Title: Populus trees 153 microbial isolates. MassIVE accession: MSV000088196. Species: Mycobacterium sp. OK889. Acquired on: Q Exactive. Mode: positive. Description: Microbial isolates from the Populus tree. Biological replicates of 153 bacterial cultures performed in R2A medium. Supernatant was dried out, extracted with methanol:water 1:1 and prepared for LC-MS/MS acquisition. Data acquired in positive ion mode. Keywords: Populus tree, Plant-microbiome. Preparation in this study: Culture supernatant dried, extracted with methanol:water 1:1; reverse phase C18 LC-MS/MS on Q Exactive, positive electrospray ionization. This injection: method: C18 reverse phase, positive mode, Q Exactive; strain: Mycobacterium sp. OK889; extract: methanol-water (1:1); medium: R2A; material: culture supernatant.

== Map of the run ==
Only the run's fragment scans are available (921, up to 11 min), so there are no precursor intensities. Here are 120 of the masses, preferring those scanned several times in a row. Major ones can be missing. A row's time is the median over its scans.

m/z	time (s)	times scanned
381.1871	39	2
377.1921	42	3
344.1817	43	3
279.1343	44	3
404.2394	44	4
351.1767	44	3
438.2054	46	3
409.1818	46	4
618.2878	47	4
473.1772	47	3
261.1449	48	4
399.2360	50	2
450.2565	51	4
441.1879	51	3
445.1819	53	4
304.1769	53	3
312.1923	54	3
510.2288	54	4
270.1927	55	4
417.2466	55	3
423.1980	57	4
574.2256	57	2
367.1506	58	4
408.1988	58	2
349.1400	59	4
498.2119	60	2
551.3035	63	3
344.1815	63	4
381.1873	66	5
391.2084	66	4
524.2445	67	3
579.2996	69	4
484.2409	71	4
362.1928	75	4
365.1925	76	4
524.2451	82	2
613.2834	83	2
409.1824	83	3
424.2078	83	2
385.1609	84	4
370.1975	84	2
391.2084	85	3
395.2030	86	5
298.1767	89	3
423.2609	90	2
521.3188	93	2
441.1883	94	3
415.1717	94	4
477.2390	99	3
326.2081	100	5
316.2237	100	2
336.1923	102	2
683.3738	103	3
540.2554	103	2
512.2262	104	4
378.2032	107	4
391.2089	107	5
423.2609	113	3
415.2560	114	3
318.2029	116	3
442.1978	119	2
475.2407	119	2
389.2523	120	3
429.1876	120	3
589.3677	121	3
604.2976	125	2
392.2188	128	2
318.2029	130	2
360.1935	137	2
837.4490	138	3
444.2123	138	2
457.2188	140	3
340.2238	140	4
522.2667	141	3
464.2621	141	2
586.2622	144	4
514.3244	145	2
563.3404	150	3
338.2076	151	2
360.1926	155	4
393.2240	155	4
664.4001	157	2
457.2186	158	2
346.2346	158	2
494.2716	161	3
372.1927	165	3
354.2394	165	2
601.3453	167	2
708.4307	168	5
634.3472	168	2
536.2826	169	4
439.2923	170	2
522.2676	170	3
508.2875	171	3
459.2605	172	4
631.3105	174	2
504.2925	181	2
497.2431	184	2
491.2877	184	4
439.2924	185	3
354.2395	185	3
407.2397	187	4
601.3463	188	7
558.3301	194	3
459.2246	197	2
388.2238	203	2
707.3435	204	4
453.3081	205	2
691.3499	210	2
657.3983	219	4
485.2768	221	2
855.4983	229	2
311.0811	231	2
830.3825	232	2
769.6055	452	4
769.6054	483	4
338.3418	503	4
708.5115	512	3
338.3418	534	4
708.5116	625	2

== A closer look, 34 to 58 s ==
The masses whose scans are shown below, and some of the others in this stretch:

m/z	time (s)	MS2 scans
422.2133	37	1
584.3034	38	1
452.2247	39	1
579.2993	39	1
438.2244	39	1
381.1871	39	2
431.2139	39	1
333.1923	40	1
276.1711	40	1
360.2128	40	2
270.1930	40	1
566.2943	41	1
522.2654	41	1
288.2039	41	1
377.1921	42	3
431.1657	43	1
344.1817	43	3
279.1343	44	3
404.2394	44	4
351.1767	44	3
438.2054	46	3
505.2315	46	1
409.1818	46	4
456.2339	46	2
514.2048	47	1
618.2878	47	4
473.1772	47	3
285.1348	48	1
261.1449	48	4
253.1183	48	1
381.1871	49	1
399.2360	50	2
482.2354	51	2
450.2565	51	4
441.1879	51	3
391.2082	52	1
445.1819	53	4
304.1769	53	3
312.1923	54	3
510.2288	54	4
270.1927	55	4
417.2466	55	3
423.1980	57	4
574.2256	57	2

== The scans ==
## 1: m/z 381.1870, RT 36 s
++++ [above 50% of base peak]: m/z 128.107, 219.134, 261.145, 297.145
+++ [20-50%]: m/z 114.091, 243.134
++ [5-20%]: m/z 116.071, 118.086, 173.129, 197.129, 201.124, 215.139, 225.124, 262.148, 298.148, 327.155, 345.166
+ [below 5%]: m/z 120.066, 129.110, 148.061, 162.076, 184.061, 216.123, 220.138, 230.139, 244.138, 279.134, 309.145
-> Tentative composition C15H29N2O9+. Estimated probability 0.79.
Peak assignments: 345.166 C15H25N2O7+ (2 H2O lost); 327.155 C15H23N2O6+ (3 H2O lost); 297.145 C14H21N2O5+; 261.145 C11H21N2O5+ (C4H8O4 lost); 243.134 C11H19N2O4+ (C4H10O5 lost); 219.134 C9H19N2O4+ (C6H10O5 lost); 215.139 C10H19N2O3+ (C5H10O6 lost); 201.124 C9H17N2O3+ (C6H12O6 lost); 197.129 C10H17N2O2+ (C5H12O7 lost); 173.129 C8H17N2O2+; 128.107 C7H14NO+; 118.086 C5H12NO2+; 116.071 C5H10NO2+; 114.091 C6H12NO+

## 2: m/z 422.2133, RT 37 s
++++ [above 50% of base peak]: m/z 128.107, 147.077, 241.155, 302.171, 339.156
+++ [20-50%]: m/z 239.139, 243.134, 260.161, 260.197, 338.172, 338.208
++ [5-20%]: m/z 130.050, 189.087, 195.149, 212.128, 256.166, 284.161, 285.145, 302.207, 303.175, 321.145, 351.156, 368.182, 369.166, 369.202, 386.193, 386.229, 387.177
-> Likely formula C17H31N3O9 ([M+H]+, ion C17H32N3O9+). Estimated probability 0.89.
Peak assignments: 387.177 C17H27N2O8+ (H2O + NH3 lost); 386.193 C17H28N3O7+ (2 H2O lost); 369.166 C17H25N2O7+ (2 H2O + NH3 lost); 368.182 C17H26N3O6+ (3 H2O lost); 351.156 C17H23N2O6+; 339.156 C16H23N2O6+; 338.172 C16H24N3O5+; 321.145 C16H21N2O5+; 302.207 C14H28N3O4+ (C3H4O5 lost); 302.171 C13H24N3O5+ (C4H8O4 lost); 285.145 C13H21N2O5+ (C4H11NO4 lost); 284.161 C13H22N3O4+ (C4H10O5 lost); 260.197 C12H26N3O3+ (C5H6O6 lost); 260.161 C11H22N3O4+ (C6H10O5 lost); 256.166 C12H22N3O3+ (C5H10O6 lost); 243.134 C11H19N2O4+ (C6H13NO5 lost); 241.155 C12H21N2O3+ (C5H11NO6 lost); 239.139 C12H19N2O3+ (C5H13NO6 lost); 212.128 C11H18NO3+; 195.149 C11H19N2O+; 189.087 C7H13N2O4+; 147.077 C5H11N2O3+; 130.050 C5H8NO3+; 128.107 C7H14NO+

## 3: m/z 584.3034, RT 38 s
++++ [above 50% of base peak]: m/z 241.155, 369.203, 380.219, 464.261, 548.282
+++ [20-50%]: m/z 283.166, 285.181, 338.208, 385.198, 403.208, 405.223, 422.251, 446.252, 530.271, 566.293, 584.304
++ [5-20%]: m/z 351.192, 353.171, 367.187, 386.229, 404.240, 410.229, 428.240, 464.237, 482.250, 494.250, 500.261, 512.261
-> Tentative composition C25H42N7O9+. Estimated probability 0.53.
Peak assignments: 584.304 C25H42N7O9+ precursor; 566.293 C25H40N7O8+ (H2O lost); 548.282 C25H38N7O7+ (2 H2O lost); 530.271 C25H36N7O6+ (3 H2O lost); 464.237 C21H32N6O6+•; 428.240 C20H34N3O7+ (C5H8N4O2 lost); 410.229 C20H32N3O6+ (C5H10N4O3 lost); 386.229 C18H32N3O6+ (C7H10N4O3 lost); 385.198 C18H29N2O7+ (C7H13N5O2 lost); 380.219 C19H30N3O5+; 369.203 C18H29N2O6+; 367.187 C18H27N2O6+; 353.171 C17H25N2O6+; 351.192 C18H27N2O5+; 338.208 C17H28N3O4+; 241.155 C12H21N2O3+

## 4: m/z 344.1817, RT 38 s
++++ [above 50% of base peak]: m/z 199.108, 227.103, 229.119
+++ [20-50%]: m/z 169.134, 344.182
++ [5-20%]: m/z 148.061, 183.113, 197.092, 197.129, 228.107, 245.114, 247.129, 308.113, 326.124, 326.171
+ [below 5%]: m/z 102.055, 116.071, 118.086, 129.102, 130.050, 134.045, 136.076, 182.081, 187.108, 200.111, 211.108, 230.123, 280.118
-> Likely formula C15H25N3O6 ([M+H]+, ion C15H26N3O6+). Estimated probability 0.99. Class: Carboxylic acids and derivatives.
Peak assignments: 344.182 C15H26N3O6+ precursor; 326.171 C15H24N3O5+ (H2O lost); 280.118 C14H18NO5+; 247.129 C10H19N2O5+ (C5H7NO lost); 245.114 C10H17N2O5+ (C5H9NO lost); 229.119 C10H17N2O4+ (C5H9NO2 lost); 227.103 C10H15N2O4+ (C5H11NO2 lost); 199.108 C9H15N2O3+ (C6H11NO3 lost); 197.129 C10H17N2O2+ (C5H9NO4 lost); 197.092 C9H13N2O3+ (C6H13NO3 lost); 183.113 C9H15N2O2+ (C6H11NO4 lost); 169.134 C9H17N2O+ (C6H9NO5 lost); 148.061 C5H10NO4+ (C10H16N2O2 lost)
Structure candidates for C15H25N3O6 [M+H]+, most likely first: Pro-Glu-Val, CC(C)C(NC(=O)C(CCC(=O)O)NC(=O)C1CCCN1)C(=O)O 0.43; other 0.57

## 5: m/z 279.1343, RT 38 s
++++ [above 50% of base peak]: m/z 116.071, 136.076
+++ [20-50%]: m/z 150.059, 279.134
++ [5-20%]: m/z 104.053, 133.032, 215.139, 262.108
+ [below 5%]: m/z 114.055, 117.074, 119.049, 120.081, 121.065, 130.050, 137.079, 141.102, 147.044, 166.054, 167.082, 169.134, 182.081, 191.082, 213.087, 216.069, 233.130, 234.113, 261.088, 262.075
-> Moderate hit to tyrosyl-proline, C1CC(C(=O)O)N(C(=O)C(N)Cc2ccc(O)cc2)C1; C14H18N2O4 as [M+H]+. The formula is firmer than the structure.
Peak assignments: 279.134 C14H19N2O4+ precursor; 262.108 C14H16NO4+ (NH3 lost); 234.113 C13H16NO3+ (CH3NO lost); 147.044 C9H7O2+ (C5H12N2O2 lost); 121.065 C8H9O+ (C6H10N2O3 lost); 119.049 C8H7O+ (C6H12N2O3 lost); 116.071 C5H10NO2+ (C9H9NO2 lost); 114.055 C5H8NO2+ (C9H11NO2 lost)

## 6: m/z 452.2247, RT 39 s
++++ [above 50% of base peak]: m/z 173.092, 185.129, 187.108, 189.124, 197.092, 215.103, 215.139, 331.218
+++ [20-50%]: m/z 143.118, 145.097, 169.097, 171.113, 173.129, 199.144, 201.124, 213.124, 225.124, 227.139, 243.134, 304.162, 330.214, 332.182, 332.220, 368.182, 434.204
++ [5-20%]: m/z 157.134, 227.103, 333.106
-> By mass alone: 173.129 C8H17N2O2+, 173.092 C7H13N2O3+, 171.113 C8H15N2O2+, 169.097 C8H13N2O2+, 157.134 C8H17N2O+, 145.097 C6H13N2O2+, 143.118 C7H15N2O+. Formula: undetermined. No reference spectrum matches.

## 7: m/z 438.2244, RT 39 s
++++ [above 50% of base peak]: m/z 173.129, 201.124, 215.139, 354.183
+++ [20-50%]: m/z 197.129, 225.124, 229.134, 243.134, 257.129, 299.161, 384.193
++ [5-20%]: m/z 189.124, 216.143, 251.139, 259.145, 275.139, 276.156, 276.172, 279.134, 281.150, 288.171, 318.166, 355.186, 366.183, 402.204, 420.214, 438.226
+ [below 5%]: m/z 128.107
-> Tentative composition C21H32N3O7+. This scan alone may not settle the call. Estimated probability 0.73.
Peak assignments: 438.226 C21H32N3O7+ precursor; 420.214 C21H30N3O6+ (H2O lost); 402.204 C21H28N3O5+ (2 H2O lost); 384.193 C21H26N3O4+ (3 H2O lost); 354.183 C20H24N3O3+; 318.166 C13H24N3O6+ (C8H8O lost); 299.161 C14H23N2O5+ (C7H9NO2 lost); 288.171 C16H22N3O2+ (C5H10O5 lost); 281.150 C14H21N2O4+ (C7H11NO3 lost); 279.134 C14H19N2O4+ (C7H13NO3 lost); 276.172 C15H22N3O2+ (C6H10O5 lost); 276.156 C11H22N3O5+ (C10H10O2 lost); 275.139 C15H19N2O3+ (C6H13NO4 lost); 259.145 C15H19N2O2+ (C6H13NO5 lost); 257.129 C15H17N2O2+ (C6H15NO5 lost); 251.139 C13H19N2O3+ (C8H13NO4 lost); 243.134 C11H19N2O4+ (C10H13NO3 lost); 229.134 C14H17N2O+; 225.124 C11H17N2O3+; 215.139 C10H19N2O3+; 201.124 C9H17N2O3+; 197.129 C10H17N2O2+; 189.124 C8H17N2O3+; 173.129 C8H17N2O2+; 128.107 C7H14NO+

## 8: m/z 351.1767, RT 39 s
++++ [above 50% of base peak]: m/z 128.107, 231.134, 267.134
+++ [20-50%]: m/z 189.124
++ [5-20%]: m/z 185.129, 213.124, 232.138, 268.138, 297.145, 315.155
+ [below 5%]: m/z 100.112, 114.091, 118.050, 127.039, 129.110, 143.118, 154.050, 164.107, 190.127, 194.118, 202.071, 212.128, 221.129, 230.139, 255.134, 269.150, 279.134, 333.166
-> Likely formula C14H26N2O8 ([M+H]+, ion C14H27N2O8+). Estimated probability 1.00.
Peak assignments: 315.155 C14H23N2O6+ (2 H2O lost); 297.145 C14H21N2O5+ (3 H2O lost); 267.134 C13H19N2O4+; 231.134 C10H19N2O4+ (C4H8O4 lost); 213.124 C10H17N2O3+ (C4H10O5 lost); 189.124 C8H17N2O3+ (C6H10O5 lost); 185.129 C9H17N2O2+ (C5H10O6 lost); 154.050 C7H8NO3+; 128.107 C7H14NO+

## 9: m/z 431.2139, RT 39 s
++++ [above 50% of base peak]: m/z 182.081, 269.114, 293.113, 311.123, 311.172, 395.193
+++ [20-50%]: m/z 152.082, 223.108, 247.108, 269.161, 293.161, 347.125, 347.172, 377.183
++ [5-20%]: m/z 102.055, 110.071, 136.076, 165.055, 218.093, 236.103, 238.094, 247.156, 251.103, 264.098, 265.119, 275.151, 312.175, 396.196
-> Tentative composition C18H31N4O8+. Estimated probability 0.56.
Peak assignments: 395.193 C18H27N4O6+ (2 H2O lost); 377.183 C18H25N4O5+ (3 H2O lost); 347.172 C17H23N4O4+; 311.172 C14H23N4O4+ (C4H8O4 lost); 311.123 C14H19N2O6+ (C4H12N2O2 lost); 293.161 C14H21N4O3+ (C4H10O5 lost); 269.161 C12H21N4O3+ (C6H10O5 lost); 269.114 C12H17N2O5+ (C6H14N2O3 lost); 265.119 C13H17N2O4+ (C5H14N2O4 lost); 264.098 C14H16O5+•; 251.103 C12H15N2O4+ (C6H16N2O4 lost); 247.156 C13H19N4O+ (C5H12O7 lost); 236.103 C11H14N3O3+ (C7H17NO5 lost); 223.108 C11H15N2O3+; 218.093 C11H12N3O2+; 182.081 C9H12NO3+; 165.055 C9H9O3+; 152.082 C7H10N3O+; 110.071 C5H8N3+; 102.055 C4H8NO2+

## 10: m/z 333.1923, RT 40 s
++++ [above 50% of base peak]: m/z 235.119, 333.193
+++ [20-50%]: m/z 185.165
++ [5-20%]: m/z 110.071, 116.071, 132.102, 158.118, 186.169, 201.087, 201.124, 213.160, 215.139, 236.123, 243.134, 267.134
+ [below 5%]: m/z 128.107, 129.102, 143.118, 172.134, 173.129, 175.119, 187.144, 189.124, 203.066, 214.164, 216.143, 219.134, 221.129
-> Candidate ion formulas, none certain: C17H25N4O3+, score 0.53. Top candidate: [M+H]+ of C17H24N4O3. If C17H25N4O3+: fragments: 235.119 C11H15N4O2+, 215.139 C10H19N2O3+, 213.160 C11H21N2O2+, 201.124 C9H17N2O3+, 187.144 C9H19N2O2+, 185.165 C10H21N2O+, 158.118 C8H16NO2+, 132.102 C6H14NO2+, 129.102 C6H13N2O+, 116.071 C5H10NO2+, 110.071 C5H8N3+. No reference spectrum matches.

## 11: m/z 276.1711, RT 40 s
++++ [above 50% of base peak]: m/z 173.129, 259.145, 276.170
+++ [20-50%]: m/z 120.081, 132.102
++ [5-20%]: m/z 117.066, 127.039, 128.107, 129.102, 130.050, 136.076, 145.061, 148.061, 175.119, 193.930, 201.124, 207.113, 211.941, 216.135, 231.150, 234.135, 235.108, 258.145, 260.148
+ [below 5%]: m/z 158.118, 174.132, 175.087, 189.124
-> Ion formula C15H22N3O2+; adduct and structure open. Estimated probability 0.95. Class: Carboxylic acids and derivatives. This scan alone may not settle the call.
Peak assignments: 276.170 C15H22N3O2+ precursor; 259.145 C15H19N2O2+ (NH3 lost); 231.150 C14H19N2O+ (CH3NO lost); 207.113 C11H15N2O2+ (C4H7N lost); 175.087 C10H11N2O+ (C5H11NO lost); 173.129 C8H17N2O2+ (C7H5N lost); 158.118 C8H16NO2+ (C7H6N2 lost); 132.102 C6H14NO2+ (C9H8N2 lost); 129.102 C6H13N2O+ (C9H9NO lost); 128.107 C7H14NO+ (C8H8N2O lost); 117.066 C4H9N2O2+ (C11H13N lost)
Structure candidates for C15H21N3O2 [M+H]+, most likely first: 3-(4-aminobutyl)-6-benzylpiperazine-2,5-dione, NCCCCC1NC(=O)C(Cc2ccccc2)NC1=O 0.35; other 0.65

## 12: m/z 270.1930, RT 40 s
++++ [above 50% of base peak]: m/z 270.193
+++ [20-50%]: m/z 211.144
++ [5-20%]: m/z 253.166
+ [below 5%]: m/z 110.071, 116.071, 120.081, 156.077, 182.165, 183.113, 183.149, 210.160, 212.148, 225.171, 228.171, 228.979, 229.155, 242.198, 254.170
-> Likely formula C12H23N5O2 ([M+H]+, ion C12H24N5O2+). Estimated probability 0.99. Class: Carboxylic acids and derivatives.
Peak assignments: 270.193 C12H24N5O2+ precursor; 253.166 C12H21N4O2+ (NH3 lost); 211.144 C11H19N2O2+ (CH5N3 lost); 210.160 C11H20N3O+ (CH4N2O lost); 183.149 C10H19N2O+ (C2H5N3O lost); 110.071 C5H8N3+ (C7H16N2O2 lost)
Structure candidates for C12H23N5O2 [M+H]+, most likely first: cyclo(L-Leu-Arg), CC(C)CC1NC(=O)C(CCCNC(=N)N)NC1=O 0.42; CCC(C)C1NC(=O)C(CCCNC(=N)N)NC1=O (in silico) 0.04; other 0.54

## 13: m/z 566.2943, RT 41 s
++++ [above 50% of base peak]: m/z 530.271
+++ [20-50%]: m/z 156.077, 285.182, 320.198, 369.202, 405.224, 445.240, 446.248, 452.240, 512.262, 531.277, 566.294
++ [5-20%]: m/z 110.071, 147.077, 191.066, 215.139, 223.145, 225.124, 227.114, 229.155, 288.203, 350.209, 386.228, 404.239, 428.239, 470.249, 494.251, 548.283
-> Neutral losses: H2O to 548.283, 3 H2O to 512.262. By mass alone: 156.077 C6H10N3O2+, 147.077 C5H11N2O3+, 110.071 C5H8N3+. Candidate ion formulas, none certain: C25H40N7O8+, score 0.12. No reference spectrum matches.

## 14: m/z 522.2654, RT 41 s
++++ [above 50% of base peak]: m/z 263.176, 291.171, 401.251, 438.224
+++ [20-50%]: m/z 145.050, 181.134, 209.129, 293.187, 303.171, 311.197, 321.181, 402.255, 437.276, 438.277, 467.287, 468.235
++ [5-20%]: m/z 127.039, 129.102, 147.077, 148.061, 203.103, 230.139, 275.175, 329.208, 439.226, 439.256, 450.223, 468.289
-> Neutral losses: 3 H2O to 468.235. By mass alone: 148.061 C5H10NO4+, 147.077 C5H11N2O3+, 145.050 C6H9O4+, 129.102 C6H13N2O+, 127.039 C6H7O3+. Formula: undetermined. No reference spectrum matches.

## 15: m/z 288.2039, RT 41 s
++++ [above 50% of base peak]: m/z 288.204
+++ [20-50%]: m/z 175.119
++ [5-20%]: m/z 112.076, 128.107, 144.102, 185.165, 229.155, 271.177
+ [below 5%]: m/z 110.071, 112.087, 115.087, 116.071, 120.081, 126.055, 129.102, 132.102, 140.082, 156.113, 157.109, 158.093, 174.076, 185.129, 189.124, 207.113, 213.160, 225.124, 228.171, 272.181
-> Tentative composition C12H26N5O3+. Estimated probability 0.80.
Peak assignments: 288.204 C12H26N5O3+ precursor; 271.177 C12H23N4O3+ (NH3 lost); 229.155 C11H21N2O3+ (CH5N3 lost); 228.171 C11H22N3O2+ (CH4N2O lost); 213.160 C11H21N2O2+ (CH5N3O lost); 189.124 C8H17N2O3+ (C4H9N3 lost); 185.165 C10H21N2O+ (C2H5N3O2 lost); 185.129 C9H17N2O2+ (C3H9N3O lost); 175.119 C6H15N4O2+ (C6H11NO lost); 158.093 C6H12N3O2+ (C6H14N2O lost); 157.109 C6H13N4O+ (C6H13NO2 lost); 156.113 C7H14N3O+ (C5H12N2O2 lost); 144.102 C7H14NO2+ (C5H12N4O lost); 140.082 C6H10N3O+ (C6H16N2O2 lost); 132.102 C6H14NO2+ (C6H12N4O lost); 129.102 C6H13N2O+ (C6H13N3O2 lost); 128.107 C7H14NO+ (C5H12N4O2 lost); 126.055 C6H8NO2+ (C6H18N4O lost); 116.071 C5H10NO2+ (C7H16N4O lost); 115.087 C5H11N2O+ (C7H15N3O2 lost); 112.087 C5H10N3+ (C7H16N2O3 lost); 112.076 C6H10NO+ (C6H16N4O2 lost); 110.071 C5H8N3+ (C7H18N2O3 lost)

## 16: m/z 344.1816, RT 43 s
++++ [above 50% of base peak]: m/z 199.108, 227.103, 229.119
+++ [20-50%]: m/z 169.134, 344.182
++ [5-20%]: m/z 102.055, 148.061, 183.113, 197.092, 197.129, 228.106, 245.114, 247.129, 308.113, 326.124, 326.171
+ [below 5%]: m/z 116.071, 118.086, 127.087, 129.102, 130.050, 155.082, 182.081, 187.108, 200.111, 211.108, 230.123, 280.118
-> Likely formula C15H25N3O6 ([M+H]+, ion C15H26N3O6+). Estimated probability 1.00.
Peak assignments: 344.182 C15H26N3O6+ precursor; 326.171 C15H24N3O5+ (H2O lost); 247.129 C10H19N2O5+ (C5H7NO lost); 245.114 C10H17N2O5+ (C5H9NO lost); 229.119 C10H17N2O4+ (C5H9NO2 lost); 227.103 C10H15N2O4+ (C5H11NO2 lost); 199.108 C9H15N2O3+ (C6H11NO3 lost); 197.129 C10H17N2O2+ (C5H9NO4 lost); 197.092 C9H13N2O3+ (C6H13NO3 lost); 183.113 C9H15N2O2+ (C6H11NO4 lost); 169.134 C9H17N2O+ (C6H9NO5 lost); 148.061 C5H10NO4+ (C10H16N2O2 lost); 102.055 C4H8NO2+
Structure candidates for C15H25N3O6 [M+H]+, most likely first: Pro-Glu-Val, CC(C)C(NC(=O)C(CCC(=O)O)NC(=O)C1CCCN1)C(=O)O 0.43; other 0.57

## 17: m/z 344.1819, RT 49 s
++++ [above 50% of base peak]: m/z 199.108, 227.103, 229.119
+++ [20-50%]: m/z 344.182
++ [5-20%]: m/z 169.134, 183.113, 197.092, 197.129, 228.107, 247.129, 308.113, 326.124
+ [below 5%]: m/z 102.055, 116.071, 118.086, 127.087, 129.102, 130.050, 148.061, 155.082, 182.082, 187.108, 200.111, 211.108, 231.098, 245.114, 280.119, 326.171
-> Likely formula C15H25N3O6 ([M+H]+, ion C15H26N3O6+). Estimated probability 1.00. Class: Carboxylic acids and derivatives.
Peak assignments: 344.182 C15H26N3O6+ precursor; 326.171 C15H24N3O5+ (H2O lost); 247.129 C10H19N2O5+ (C5H7NO lost); 245.114 C10H17N2O5+ (C5H9NO lost); 229.119 C10H17N2O4+ (C5H9NO2 lost); 227.103 C10H15N2O4+ (C5H11NO2 lost); 199.108 C9H15N2O3+ (C6H11NO3 lost); 197.129 C10H17N2O2+ (C5H9NO4 lost); 197.092 C9H13N2O3+ (C6H13NO3 lost); 183.113 C9H15N2O2+ (C6H11NO4 lost); 169.134 C9H17N2O+ (C6H9NO5 lost); 148.061 C5H10NO4+ (C10H16N2O2 lost)
Structure candidates for C15H25N3O6 [M+H]+, most likely first: Pro-Glu-Val, CC(C)C(NC(=O)C(CCC(=O)O)NC(=O)C1CCCN1)C(=O)O 0.43; other 0.57

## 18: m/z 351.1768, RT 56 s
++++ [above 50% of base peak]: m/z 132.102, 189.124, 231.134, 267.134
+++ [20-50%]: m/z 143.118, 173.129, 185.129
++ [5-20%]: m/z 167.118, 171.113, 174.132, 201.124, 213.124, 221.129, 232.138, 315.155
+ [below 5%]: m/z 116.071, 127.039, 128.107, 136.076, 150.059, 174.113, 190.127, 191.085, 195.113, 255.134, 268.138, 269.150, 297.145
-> Likely formula C14H26N2O8 ([M+H]+, ion C14H27N2O8+). Estimated probability 0.90.
Peak assignments: 315.155 C14H23N2O6+ (2 H2O lost); 297.145 C14H21N2O5+ (3 H2O lost); 267.134 C13H19N2O4+; 231.134 C10H19N2O4+ (C4H8O4 lost); 221.129 C12H17N2O2+; 213.124 C10H17N2O3+ (C4H10O5 lost); 201.124 C9H17N2O3+ (C5H10O5 lost); 189.124 C8H17N2O3+ (C6H10O5 lost); 185.129 C9H17N2O2+ (C5H10O6 lost); 174.113 C8H16NO3+ (C6H11NO5 lost); 173.129 C8H17N2O2+ (C6H10O6 lost); 171.113 C8H15N2O2+ (C6H12O6 lost); 167.118 C9H15N2O+ (C5H12O7 lost); 143.118 C7H15N2O+; 132.102 C6H14NO2+

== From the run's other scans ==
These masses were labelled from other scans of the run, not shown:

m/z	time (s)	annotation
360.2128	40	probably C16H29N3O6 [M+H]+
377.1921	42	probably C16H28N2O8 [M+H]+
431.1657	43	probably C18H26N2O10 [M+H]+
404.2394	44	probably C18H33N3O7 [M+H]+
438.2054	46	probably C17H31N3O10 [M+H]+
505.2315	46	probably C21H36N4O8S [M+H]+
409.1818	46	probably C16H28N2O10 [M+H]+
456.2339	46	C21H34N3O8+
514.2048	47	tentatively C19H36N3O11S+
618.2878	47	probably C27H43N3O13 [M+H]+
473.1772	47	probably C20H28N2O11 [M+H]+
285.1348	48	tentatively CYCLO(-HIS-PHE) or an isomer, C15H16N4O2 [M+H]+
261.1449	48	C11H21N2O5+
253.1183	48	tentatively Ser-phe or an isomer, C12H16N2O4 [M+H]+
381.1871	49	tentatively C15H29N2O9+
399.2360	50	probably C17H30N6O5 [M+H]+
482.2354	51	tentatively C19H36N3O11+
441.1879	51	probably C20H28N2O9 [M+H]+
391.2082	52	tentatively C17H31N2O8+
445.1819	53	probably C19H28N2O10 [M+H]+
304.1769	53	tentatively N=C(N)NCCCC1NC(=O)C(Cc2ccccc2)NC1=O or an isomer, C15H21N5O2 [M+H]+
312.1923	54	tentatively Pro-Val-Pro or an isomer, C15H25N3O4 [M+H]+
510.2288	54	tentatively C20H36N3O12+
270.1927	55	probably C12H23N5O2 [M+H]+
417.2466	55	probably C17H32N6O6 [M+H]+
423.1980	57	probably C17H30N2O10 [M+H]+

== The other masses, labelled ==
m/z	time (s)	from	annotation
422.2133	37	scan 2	probably C17H31N3O9 [M+H]+
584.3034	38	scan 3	tentatively C25H42N7O9+
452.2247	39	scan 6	unknown
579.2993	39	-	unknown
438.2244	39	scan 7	tentatively C21H32N3O7+
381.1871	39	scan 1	tentatively C15H29N2O9+
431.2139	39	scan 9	tentatively C18H31N4O8+
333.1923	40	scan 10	unknown
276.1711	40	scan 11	probably C15H22N3O2+
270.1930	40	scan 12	probably C12H23N5O2 [M+H]+
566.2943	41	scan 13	unknown
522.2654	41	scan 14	unknown
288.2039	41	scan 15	tentatively C12H26N5O3+
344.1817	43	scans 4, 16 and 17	probably C15H25N3O6 [M+H]+
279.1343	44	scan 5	tentatively tyrosyl-proline or an isomer, C14H18N2O4 [M+H]+
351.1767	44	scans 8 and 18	probably C14H26N2O8 [M+H]+
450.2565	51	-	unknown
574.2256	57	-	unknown